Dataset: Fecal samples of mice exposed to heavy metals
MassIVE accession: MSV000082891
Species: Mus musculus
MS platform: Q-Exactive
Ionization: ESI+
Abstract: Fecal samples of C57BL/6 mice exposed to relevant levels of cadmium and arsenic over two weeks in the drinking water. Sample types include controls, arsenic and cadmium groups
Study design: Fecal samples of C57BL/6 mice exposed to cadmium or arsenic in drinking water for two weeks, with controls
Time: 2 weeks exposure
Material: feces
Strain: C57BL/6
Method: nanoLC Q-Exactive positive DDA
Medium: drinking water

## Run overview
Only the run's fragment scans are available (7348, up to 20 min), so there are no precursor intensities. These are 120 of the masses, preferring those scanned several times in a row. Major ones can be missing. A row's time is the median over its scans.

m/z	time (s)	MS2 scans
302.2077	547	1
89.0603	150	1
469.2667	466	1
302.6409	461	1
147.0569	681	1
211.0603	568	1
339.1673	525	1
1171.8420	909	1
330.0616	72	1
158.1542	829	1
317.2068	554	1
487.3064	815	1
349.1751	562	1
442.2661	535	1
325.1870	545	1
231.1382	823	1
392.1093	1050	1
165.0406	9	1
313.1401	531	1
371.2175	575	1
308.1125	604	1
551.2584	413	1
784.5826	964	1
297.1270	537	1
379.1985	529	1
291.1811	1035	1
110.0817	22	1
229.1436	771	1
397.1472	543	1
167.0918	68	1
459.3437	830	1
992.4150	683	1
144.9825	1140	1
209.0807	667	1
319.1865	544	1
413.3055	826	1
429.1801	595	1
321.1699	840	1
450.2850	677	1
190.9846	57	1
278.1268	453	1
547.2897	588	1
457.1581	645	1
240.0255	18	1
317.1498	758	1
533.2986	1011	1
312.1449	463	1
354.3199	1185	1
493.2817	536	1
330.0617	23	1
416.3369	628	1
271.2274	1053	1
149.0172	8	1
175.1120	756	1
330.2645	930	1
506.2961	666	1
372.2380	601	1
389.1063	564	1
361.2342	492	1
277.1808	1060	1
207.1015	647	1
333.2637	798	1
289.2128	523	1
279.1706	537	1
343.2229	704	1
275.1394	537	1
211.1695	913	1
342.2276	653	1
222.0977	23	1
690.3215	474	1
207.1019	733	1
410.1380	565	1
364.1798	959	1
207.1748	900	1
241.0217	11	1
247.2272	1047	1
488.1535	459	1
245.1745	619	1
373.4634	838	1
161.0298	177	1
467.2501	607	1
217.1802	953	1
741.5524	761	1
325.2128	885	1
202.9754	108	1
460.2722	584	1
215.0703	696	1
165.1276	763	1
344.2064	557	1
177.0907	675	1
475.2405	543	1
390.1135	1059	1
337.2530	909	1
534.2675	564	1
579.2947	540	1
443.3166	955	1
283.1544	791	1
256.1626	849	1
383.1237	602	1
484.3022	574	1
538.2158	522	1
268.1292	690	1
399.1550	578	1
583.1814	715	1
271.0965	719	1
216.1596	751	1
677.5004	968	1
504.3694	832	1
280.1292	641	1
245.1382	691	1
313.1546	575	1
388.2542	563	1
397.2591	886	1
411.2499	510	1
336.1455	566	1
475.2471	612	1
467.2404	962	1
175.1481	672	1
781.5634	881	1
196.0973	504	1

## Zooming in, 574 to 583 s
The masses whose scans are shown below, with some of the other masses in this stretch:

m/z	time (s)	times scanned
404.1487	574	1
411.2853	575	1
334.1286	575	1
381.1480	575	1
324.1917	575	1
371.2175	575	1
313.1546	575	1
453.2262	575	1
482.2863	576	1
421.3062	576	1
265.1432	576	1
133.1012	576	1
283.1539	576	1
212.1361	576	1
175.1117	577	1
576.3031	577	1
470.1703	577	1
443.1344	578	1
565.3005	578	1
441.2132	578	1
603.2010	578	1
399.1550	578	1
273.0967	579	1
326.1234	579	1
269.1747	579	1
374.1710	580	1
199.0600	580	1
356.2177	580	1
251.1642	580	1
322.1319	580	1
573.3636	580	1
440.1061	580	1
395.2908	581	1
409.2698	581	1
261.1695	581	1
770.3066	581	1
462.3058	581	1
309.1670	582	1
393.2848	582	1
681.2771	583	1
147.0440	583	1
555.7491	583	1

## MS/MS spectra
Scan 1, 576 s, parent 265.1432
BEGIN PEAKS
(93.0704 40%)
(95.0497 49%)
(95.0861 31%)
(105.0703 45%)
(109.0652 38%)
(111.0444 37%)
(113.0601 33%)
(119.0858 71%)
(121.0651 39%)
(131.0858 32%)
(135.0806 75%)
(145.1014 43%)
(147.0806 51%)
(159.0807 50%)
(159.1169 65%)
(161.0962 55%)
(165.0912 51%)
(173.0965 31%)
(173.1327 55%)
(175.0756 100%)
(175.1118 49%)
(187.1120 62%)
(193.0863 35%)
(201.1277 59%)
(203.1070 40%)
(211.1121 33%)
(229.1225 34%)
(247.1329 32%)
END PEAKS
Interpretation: The ion is C15H21O4+.
Fragment ions: 93.0704 C7H9+; 95.0497 C6H7O+; 95.0861 C7H11+; 105.0703 C8H9+; 109.0652 C7H9O+; 111.0444 C6H7O2+; 113.0601 C6H9O2+; 119.0858 C9H11+; 121.0651 C8H9O+; 131.0858 C10H11+; 135.0806 C9H11O+; 145.1014 C11H13+; 147.0806 C10H11O+; 159.0807 C11H11O+; 159.1169 C12H15+; 161.0962 C11H13O+; 165.0912 C10H13O2+; 173.0965 C12H13O+; 173.1327 C13H17+; 175.0756 C11H11O2+; 175.1118 C12H15O+; 187.1120 C13H15O+; 193.0863 C11H13O3+; 201.1277 C14H17O+; 203.1070 C13H15O2+; 211.1121 C15H15O+; 229.1225 C15H17O2+; 247.1329 C15H19O3+

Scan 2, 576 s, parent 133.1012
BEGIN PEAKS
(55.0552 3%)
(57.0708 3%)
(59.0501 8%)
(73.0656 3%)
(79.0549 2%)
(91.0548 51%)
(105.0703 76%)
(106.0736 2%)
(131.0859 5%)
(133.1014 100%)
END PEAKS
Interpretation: The ion is C10H13+.
Fragment ions: 55.0552 C4H7+; 91.0548 C7H7+; 105.0703 C8H9+; 133.1014 precursor

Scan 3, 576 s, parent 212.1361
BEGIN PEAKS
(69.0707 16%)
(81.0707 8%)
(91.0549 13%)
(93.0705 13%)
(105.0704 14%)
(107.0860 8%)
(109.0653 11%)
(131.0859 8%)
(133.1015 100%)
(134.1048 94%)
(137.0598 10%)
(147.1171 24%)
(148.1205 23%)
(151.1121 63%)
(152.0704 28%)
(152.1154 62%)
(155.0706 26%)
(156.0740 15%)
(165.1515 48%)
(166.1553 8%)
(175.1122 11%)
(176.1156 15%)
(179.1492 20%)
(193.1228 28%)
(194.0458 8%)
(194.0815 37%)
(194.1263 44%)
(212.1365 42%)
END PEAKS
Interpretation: The ion is C12H19O3+. The selected precursor is its M+1 isotope peak.

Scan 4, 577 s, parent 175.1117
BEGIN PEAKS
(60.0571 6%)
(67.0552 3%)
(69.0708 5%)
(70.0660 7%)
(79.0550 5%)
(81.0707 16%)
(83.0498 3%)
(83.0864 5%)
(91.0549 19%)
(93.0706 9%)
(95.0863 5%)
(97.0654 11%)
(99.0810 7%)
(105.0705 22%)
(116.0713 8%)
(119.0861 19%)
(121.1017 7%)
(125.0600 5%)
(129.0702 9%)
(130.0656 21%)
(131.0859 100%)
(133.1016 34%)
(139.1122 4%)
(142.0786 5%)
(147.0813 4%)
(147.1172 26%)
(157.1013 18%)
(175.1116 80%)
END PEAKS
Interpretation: The ion is C12H15O+.
Fragment ions: 69.0708 C5H9+; 79.0550 C6H7+; 81.0707 C6H9+; 83.0864 C6H11+; 91.0549 C7H7+; 93.0706 C7H9+; 95.0863 C7H11+; 97.0654 C6H9O+; 99.0810 C6H11O+; 105.0705 C8H9+; 119.0861 C9H11+; 121.1017 C9H13+; 129.0702 C10H9+; 131.0859 C10H11+; 133.1016 C10H13+; 147.1172 C11H15+; 157.1013 C12H13+; 175.1116 precursor

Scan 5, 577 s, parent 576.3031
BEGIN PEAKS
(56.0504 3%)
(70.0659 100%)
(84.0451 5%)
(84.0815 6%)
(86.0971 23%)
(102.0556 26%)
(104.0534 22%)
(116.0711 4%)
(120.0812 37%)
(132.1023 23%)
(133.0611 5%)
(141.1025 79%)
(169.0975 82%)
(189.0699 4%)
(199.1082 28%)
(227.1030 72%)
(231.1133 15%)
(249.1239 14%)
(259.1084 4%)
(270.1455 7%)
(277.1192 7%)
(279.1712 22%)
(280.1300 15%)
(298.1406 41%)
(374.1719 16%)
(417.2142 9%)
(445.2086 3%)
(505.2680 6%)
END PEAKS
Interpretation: C28H42N5O8+; most likely C28H41N5O8 as [M+H]+. No structure assigned.
Fragment ions: 70.0659 C4H8N+; 84.0451 C4H6NO+; 84.0815 C5H10N+; 86.0971 C5H12N+; 102.0556 C4H8NO2+; 116.0711 C5H10NO2+; 120.0812 C8H10N+; 132.1023 C6H14NO2+; 133.0611 C4H9N2O3+; 141.1025 C7H13N2O+; 169.0975 C8H13N2O2+; 199.1082 C9H15N2O3+; 227.1030 C10H15N2O4+; 231.1133 C13H15N2O2+; 249.1239 C13H17N2O3+; 270.1455 C12H20N3O4+; 277.1192 C14H17N2O4+; 279.1712 C15H23N2O3+; 280.1300 C13H18N3O4+; 298.1406 C13H20N3O5+; 374.1719 C19H24N3O5+; 417.2142 C21H29N4O5+; 505.2680 C25H37N4O7+

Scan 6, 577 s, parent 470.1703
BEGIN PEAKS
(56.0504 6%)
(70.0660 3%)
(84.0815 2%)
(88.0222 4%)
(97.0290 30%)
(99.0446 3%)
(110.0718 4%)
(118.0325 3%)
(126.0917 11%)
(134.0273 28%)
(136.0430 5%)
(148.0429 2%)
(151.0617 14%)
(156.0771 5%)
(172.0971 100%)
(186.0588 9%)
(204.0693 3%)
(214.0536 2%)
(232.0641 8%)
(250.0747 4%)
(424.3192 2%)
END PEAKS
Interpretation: Small ions: 156.0771 C6H10N3O2+, 97.0290 C5H5O2+, 56.0504 C3H6N+.

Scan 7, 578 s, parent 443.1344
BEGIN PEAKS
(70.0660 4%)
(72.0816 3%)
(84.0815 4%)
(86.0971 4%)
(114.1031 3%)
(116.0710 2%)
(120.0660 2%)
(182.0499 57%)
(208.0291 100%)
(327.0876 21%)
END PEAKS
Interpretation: C16H23N6O7S+; most likely C16H22N6O7S as [M+H]+. No structure assigned.
Chance of each structure for C16H22N6O7S [M+H]+: CSc1nc(NC(=O)NC(C(=O)O)C(C)O)c2ncn(C3CC(O)C(CO)O3)c2n1 (in silico): 0.22; something else: 0.78
Fragment ions: 70.0660 C4H8N+; 84.0815 C5H10N+; 86.0971 C5H12N+; 327.0876 C11H15N6O4S+

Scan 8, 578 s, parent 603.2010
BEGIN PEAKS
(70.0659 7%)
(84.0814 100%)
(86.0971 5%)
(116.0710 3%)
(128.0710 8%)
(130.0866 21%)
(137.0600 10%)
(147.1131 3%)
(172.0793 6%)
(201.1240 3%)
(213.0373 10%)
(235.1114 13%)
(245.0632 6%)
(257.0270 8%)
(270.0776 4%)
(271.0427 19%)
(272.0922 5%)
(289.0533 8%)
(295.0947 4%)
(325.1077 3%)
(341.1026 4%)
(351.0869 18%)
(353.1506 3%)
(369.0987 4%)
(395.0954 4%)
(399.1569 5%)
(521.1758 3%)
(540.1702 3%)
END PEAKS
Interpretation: Small ions: 84.0814 C5H10N+, 70.0659 C4H8N+.

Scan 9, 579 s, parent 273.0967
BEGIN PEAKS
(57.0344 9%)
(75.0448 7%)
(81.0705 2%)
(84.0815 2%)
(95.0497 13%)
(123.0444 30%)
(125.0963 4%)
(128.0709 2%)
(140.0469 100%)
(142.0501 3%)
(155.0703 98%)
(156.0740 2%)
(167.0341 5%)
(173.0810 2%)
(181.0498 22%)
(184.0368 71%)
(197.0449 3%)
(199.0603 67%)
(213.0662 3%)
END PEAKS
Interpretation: C12H17O7+; most likely C12H16O7 as [M+H]+. No structure assigned. Class: Benzene and substituted derivatives.
Chance of each structure for C12H16O7 [M+H]+: COc1cc(C(=O)O)cc(OC)c1OCC(O)CO (in silico): 0.13; 2,3-dihydroxypropyl 4-hydroxy-3,5-dimethoxybenzoate, COc1cc(C(=O)OCC(O)CO)cc(OC)c1O: 0.10; COc1cc(C(=O)OC(CO)CO)cc(OC)c1O: 0.10; COc1cc(C(=O)O)cc(OC)c1OC(CO)CO (in silico): 0.03; something else: 0.64
Fragment ions: 57.0344 C3H5O+; 75.0448 C3H7O2+; 95.0497 C6H7O+; 123.0444 C7H7O2+; 140.0469 C7H8O3+•; 155.0703 C8H11O3+; 167.0341 C8H7O4+; 181.0498 C9H9O4+; 184.0368 C8H8O5+•; 199.0603 C9H11O5+

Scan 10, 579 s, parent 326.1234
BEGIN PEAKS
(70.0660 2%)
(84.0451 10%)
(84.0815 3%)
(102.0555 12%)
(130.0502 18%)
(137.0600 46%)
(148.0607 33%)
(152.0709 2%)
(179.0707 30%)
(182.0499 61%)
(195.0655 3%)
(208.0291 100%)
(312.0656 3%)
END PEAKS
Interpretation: C15H20NO7+; most likely C15H19NO7 as [M+H]+. No structure assigned. Much of the strong signal is not assigned to this ion.

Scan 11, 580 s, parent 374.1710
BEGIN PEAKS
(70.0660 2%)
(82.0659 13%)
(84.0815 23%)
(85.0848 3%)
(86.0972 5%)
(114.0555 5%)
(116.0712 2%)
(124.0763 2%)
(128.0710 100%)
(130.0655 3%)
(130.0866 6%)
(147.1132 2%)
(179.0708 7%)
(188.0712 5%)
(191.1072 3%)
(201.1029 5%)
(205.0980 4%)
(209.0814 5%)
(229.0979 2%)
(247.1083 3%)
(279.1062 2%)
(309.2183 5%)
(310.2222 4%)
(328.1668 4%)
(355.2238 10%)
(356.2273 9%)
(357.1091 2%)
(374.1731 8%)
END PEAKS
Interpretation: C19H24N3O5+; most likely C19H23N3O5 as [M+H]+. No structure assigned. Class: Carboxylic acids and derivatives.
Fragment ions: 82.0659 C5H8N+; 84.0815 C5H10N+; 86.0972 C5H12N+; 114.0555 C5H8NO2+; 128.0710 C6H10NO2+; 130.0866 C6H12NO2+; 179.0708 C10H11O3+; 188.0712 C11H10NO2+; 201.1029 C12H13N2O+; 205.0980 C11H13N2O2+; 209.0814 C11H13O4+; 374.1731 precursor

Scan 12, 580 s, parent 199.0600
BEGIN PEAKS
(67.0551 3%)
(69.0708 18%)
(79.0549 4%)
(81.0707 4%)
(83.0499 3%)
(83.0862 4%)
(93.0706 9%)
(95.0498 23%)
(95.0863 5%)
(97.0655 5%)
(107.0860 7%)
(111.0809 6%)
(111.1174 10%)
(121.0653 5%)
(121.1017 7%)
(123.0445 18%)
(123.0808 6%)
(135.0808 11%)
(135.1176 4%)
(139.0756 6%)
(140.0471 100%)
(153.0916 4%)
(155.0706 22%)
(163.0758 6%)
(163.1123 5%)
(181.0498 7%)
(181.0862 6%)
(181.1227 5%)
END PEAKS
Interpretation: The ion is C9H11O5+.
Fragment ions: 69.0708 C5H9+; 83.0862 C6H11+; 93.0706 C7H9+; 95.0498 C6H7O+; 97.0655 C6H9O+; 111.0809 C7H11O+; 121.0653 C8H9O+; 123.0445 C7H7O2+; 140.0471 C7H8O3+•; 155.0706 C8H11O3+; 181.0498 C9H9O4+

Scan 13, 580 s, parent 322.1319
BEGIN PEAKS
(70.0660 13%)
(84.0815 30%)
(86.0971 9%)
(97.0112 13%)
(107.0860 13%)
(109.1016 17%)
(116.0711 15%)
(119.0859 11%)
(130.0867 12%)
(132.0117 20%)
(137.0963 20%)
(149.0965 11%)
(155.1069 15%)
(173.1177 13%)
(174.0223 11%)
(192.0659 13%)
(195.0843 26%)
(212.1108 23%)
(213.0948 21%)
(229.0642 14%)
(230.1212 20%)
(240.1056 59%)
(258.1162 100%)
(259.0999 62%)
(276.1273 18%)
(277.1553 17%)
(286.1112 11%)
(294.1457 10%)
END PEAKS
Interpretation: C13H24NO6S+; most likely C13H23NO6S as [M+H]+. No structure assigned.
Fragment ions: 70.0660 C4H8N+; 84.0815 C5H10N+; 86.0971 C5H12N+; 97.0112 C5H5S+; 107.0860 C8H11+; 109.1016 C8H13+; 116.0711 C5H10NO2+; 119.0859 C9H11+; 130.0867 C6H12NO2+; 132.0117 C4H6NO2S+; 137.0963 C9H13O+; 149.0965 C10H13O+; 155.1069 C9H15O2+; 173.1177 C9H17O3+; 174.0223 C6H8NO3S+; 192.0659 C10H10NO3+; 195.0843 C11H15OS+; 212.1108 C11H18NOS+; 213.0948 C11H17O2S+; 230.1212 C11H20NO2S+; 240.1056 C12H18NO2S+; 258.1162 C12H20NO3S+; 259.0999 C12H19O4S+; 276.1273 C12H22NO4S+; 286.1112 C13H20NO4S+

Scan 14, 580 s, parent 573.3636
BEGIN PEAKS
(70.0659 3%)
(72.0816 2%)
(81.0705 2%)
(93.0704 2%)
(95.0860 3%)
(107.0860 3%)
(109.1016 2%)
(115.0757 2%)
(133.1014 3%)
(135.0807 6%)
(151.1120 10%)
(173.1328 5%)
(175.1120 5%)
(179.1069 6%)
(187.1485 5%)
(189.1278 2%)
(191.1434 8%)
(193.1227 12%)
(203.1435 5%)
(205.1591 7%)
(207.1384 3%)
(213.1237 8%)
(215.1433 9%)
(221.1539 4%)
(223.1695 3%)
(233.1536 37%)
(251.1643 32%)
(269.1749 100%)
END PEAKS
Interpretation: The ion is C30H53O10+.
Fragment ions: 135.0807 C9H11O+; 151.1120 C10H15O+; 173.1328 C13H17+; 175.1120 C12H15O+; 179.1069 C11H15O2+; 187.1485 C14H19+; 191.1434 C13H19O+; 193.1227 C12H17O2+; 203.1435 C14H19O+; 205.1591 C14H21O+; 215.1433 C15H19O+; 233.1536 C15H21O2+; 251.1643 C15H23O3+; 269.1749 C15H25O4+

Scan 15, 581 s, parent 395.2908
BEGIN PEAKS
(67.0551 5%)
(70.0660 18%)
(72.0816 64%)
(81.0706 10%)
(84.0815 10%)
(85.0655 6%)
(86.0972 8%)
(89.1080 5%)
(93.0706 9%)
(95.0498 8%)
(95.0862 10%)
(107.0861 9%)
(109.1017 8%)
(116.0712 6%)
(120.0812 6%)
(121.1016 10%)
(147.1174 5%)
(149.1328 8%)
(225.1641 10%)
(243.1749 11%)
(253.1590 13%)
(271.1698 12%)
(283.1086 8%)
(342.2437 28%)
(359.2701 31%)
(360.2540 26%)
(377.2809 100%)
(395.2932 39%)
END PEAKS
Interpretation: C22H39N2O4+; most likely C22H38N2O4 as [M+H]+. No structure assigned.
Fragment ions: 67.0551 C5H7+; 70.0660 C4H8N+; 72.0816 C4H10N+; 81.0706 C6H9+; 84.0815 C5H10N+; 85.0655 C5H9O+; 86.0972 C5H12N+; 89.1080 C4H13N2+; 93.0706 C7H9+; 95.0498 C6H7O+; 95.0862 C7H11+; 107.0861 C8H11+; 109.1017 C8H13+; 116.0712 C5H10NO2+; 120.0812 C8H10N+; 121.1016 C9H13+; 147.1174 C11H15+; 149.1328 C11H17+; 342.2437 C22H32NO2+; 359.2701 C22H35N2O2+; 360.2540 C22H34NO3+; 377.2809 C22H37N2O3+; 395.2932 precursor

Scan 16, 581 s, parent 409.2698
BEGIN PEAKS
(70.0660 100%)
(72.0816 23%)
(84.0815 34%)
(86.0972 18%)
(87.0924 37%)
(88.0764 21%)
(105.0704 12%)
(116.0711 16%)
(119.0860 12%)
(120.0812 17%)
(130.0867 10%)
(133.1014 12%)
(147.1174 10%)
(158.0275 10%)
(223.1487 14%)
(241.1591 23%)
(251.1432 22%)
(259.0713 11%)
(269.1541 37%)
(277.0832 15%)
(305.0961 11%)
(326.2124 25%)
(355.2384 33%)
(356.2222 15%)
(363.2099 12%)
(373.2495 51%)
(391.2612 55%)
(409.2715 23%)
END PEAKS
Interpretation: Formula only (level 4): ion C22H37N2O5+; adduct uncertain.
Fragment ions: 70.0660 C4H8N+; 72.0816 C4H10N+; 84.0815 C5H10N+; 86.0972 C5H12N+; 87.0924 C4H11N2+; 88.0764 C4H10NO+; 105.0704 C8H9+; 116.0711 C5H10NO2+; 119.0860 C9H11+; 120.0812 C8H10N+; 130.0867 C6H12NO2+; 133.1014 C10H13+; 147.1174 C11H15+; 223.1487 C17H19+; 326.2124 C21H28NO2+; 355.2384 C22H31N2O2+; 356.2222 C22H30NO3+; 373.2495 C22H33N2O3+; 391.2612 C22H35N2O4+; 409.2715 precursor

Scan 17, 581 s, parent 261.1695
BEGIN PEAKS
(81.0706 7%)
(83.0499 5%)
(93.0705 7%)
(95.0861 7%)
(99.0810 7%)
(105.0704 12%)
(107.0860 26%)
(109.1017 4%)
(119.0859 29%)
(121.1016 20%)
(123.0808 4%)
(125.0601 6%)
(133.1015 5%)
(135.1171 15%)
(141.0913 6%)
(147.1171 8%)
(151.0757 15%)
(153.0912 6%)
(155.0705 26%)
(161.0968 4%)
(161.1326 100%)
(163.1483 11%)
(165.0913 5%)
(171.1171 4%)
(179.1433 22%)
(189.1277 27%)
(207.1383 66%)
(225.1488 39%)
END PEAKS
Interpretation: C13H25O5+; most likely C13H24O5 as [M+H]+. No structure assigned.
Fragment ions: 81.0706 C6H9+; 83.0499 C5H7O+; 93.0705 C7H9+; 95.0861 C7H11+; 99.0810 C6H11O+; 105.0704 C8H9+; 107.0860 C8H11+; 109.1017 C8H13+; 119.0859 C9H11+; 121.1016 C9H13+; 123.0808 C8H11O+; 125.0601 C7H9O2+; 133.1015 C10H13+; 135.1171 C10H15+; 141.0913 C8H13O2+; 147.1171 C11H15+; 161.1326 C12H17+; 163.1483 C12H19+; 165.0913 C10H13O2+; 171.1171 C13H15+; 179.1433 C12H19O+; 189.1277 C13H17O+; 207.1383 C13H19O2+; 225.1488 C13H21O3+

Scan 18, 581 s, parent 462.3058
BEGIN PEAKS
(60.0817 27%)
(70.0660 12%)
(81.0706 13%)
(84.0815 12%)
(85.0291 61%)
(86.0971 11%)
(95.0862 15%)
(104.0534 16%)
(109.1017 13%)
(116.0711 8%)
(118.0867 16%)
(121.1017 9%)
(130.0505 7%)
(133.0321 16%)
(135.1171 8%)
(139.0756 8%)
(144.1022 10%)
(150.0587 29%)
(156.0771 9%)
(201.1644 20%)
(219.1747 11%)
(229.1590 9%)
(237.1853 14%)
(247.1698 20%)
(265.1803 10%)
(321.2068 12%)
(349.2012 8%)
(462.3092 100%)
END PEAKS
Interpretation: Formula candidates: C27H44NO3S+, score 0.30. Small ions: 156.0771 C6H10N3O2+, 135.1171 C10H15+, 130.0505 C5H8NO3+, 121.1017 C9H13+, 118.0867 C5H12NO2+, 116.0711 C5H10NO2+, 109.1017 C8H13+, 95.0862 C7H11+, 86.0971 C5H12N+, 85.0291 C4H5O2+, 84.0815 C5H10N+, 81.0706 C6H9+, 70.0660 C4H8N+, 60.0817 C3H10N+.

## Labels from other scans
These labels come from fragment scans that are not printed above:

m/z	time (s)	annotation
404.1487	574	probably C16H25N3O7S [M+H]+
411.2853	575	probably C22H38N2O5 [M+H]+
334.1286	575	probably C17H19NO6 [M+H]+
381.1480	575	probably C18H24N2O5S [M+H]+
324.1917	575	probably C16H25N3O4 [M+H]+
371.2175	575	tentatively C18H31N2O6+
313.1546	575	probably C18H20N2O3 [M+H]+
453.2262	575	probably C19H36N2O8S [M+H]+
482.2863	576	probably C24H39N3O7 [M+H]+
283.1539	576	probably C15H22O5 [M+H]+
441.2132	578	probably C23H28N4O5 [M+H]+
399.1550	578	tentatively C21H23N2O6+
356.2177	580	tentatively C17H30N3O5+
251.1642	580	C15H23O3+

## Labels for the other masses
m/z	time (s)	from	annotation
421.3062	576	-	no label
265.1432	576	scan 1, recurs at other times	C15H21O4+ (perhaps background, or a peak's tail)
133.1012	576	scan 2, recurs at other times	C10H13+ (perhaps background, or a peak's tail)
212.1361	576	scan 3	perhaps an isotope peak of C12H19O3+
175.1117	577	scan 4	C12H15O+
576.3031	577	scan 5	probably C28H41N5O8 [M+H]+
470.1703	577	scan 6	no label
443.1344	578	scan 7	probably C16H22N6O7S [M+H]+
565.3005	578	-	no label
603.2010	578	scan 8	no label
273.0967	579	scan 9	probably C12H16O7 [M+H]+
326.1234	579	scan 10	probably C15H19NO7 [M+H]+ (the spectrum may be mixed)
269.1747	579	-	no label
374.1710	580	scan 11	probably C19H23N3O5 [M+H]+
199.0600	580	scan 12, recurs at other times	C9H11O5+ (perhaps background, or a peak's tail)
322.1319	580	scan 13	probably C13H23NO6S [M+H]+
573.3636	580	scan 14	C30H53O10+
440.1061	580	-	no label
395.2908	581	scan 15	probably C22H38N2O4 [M+H]+
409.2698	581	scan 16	C22H37N2O5+
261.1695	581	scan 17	probably C13H24O5 [M+H]+
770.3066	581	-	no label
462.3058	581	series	likely an ethoxylated polymer, one of a series with steps of C2H4O
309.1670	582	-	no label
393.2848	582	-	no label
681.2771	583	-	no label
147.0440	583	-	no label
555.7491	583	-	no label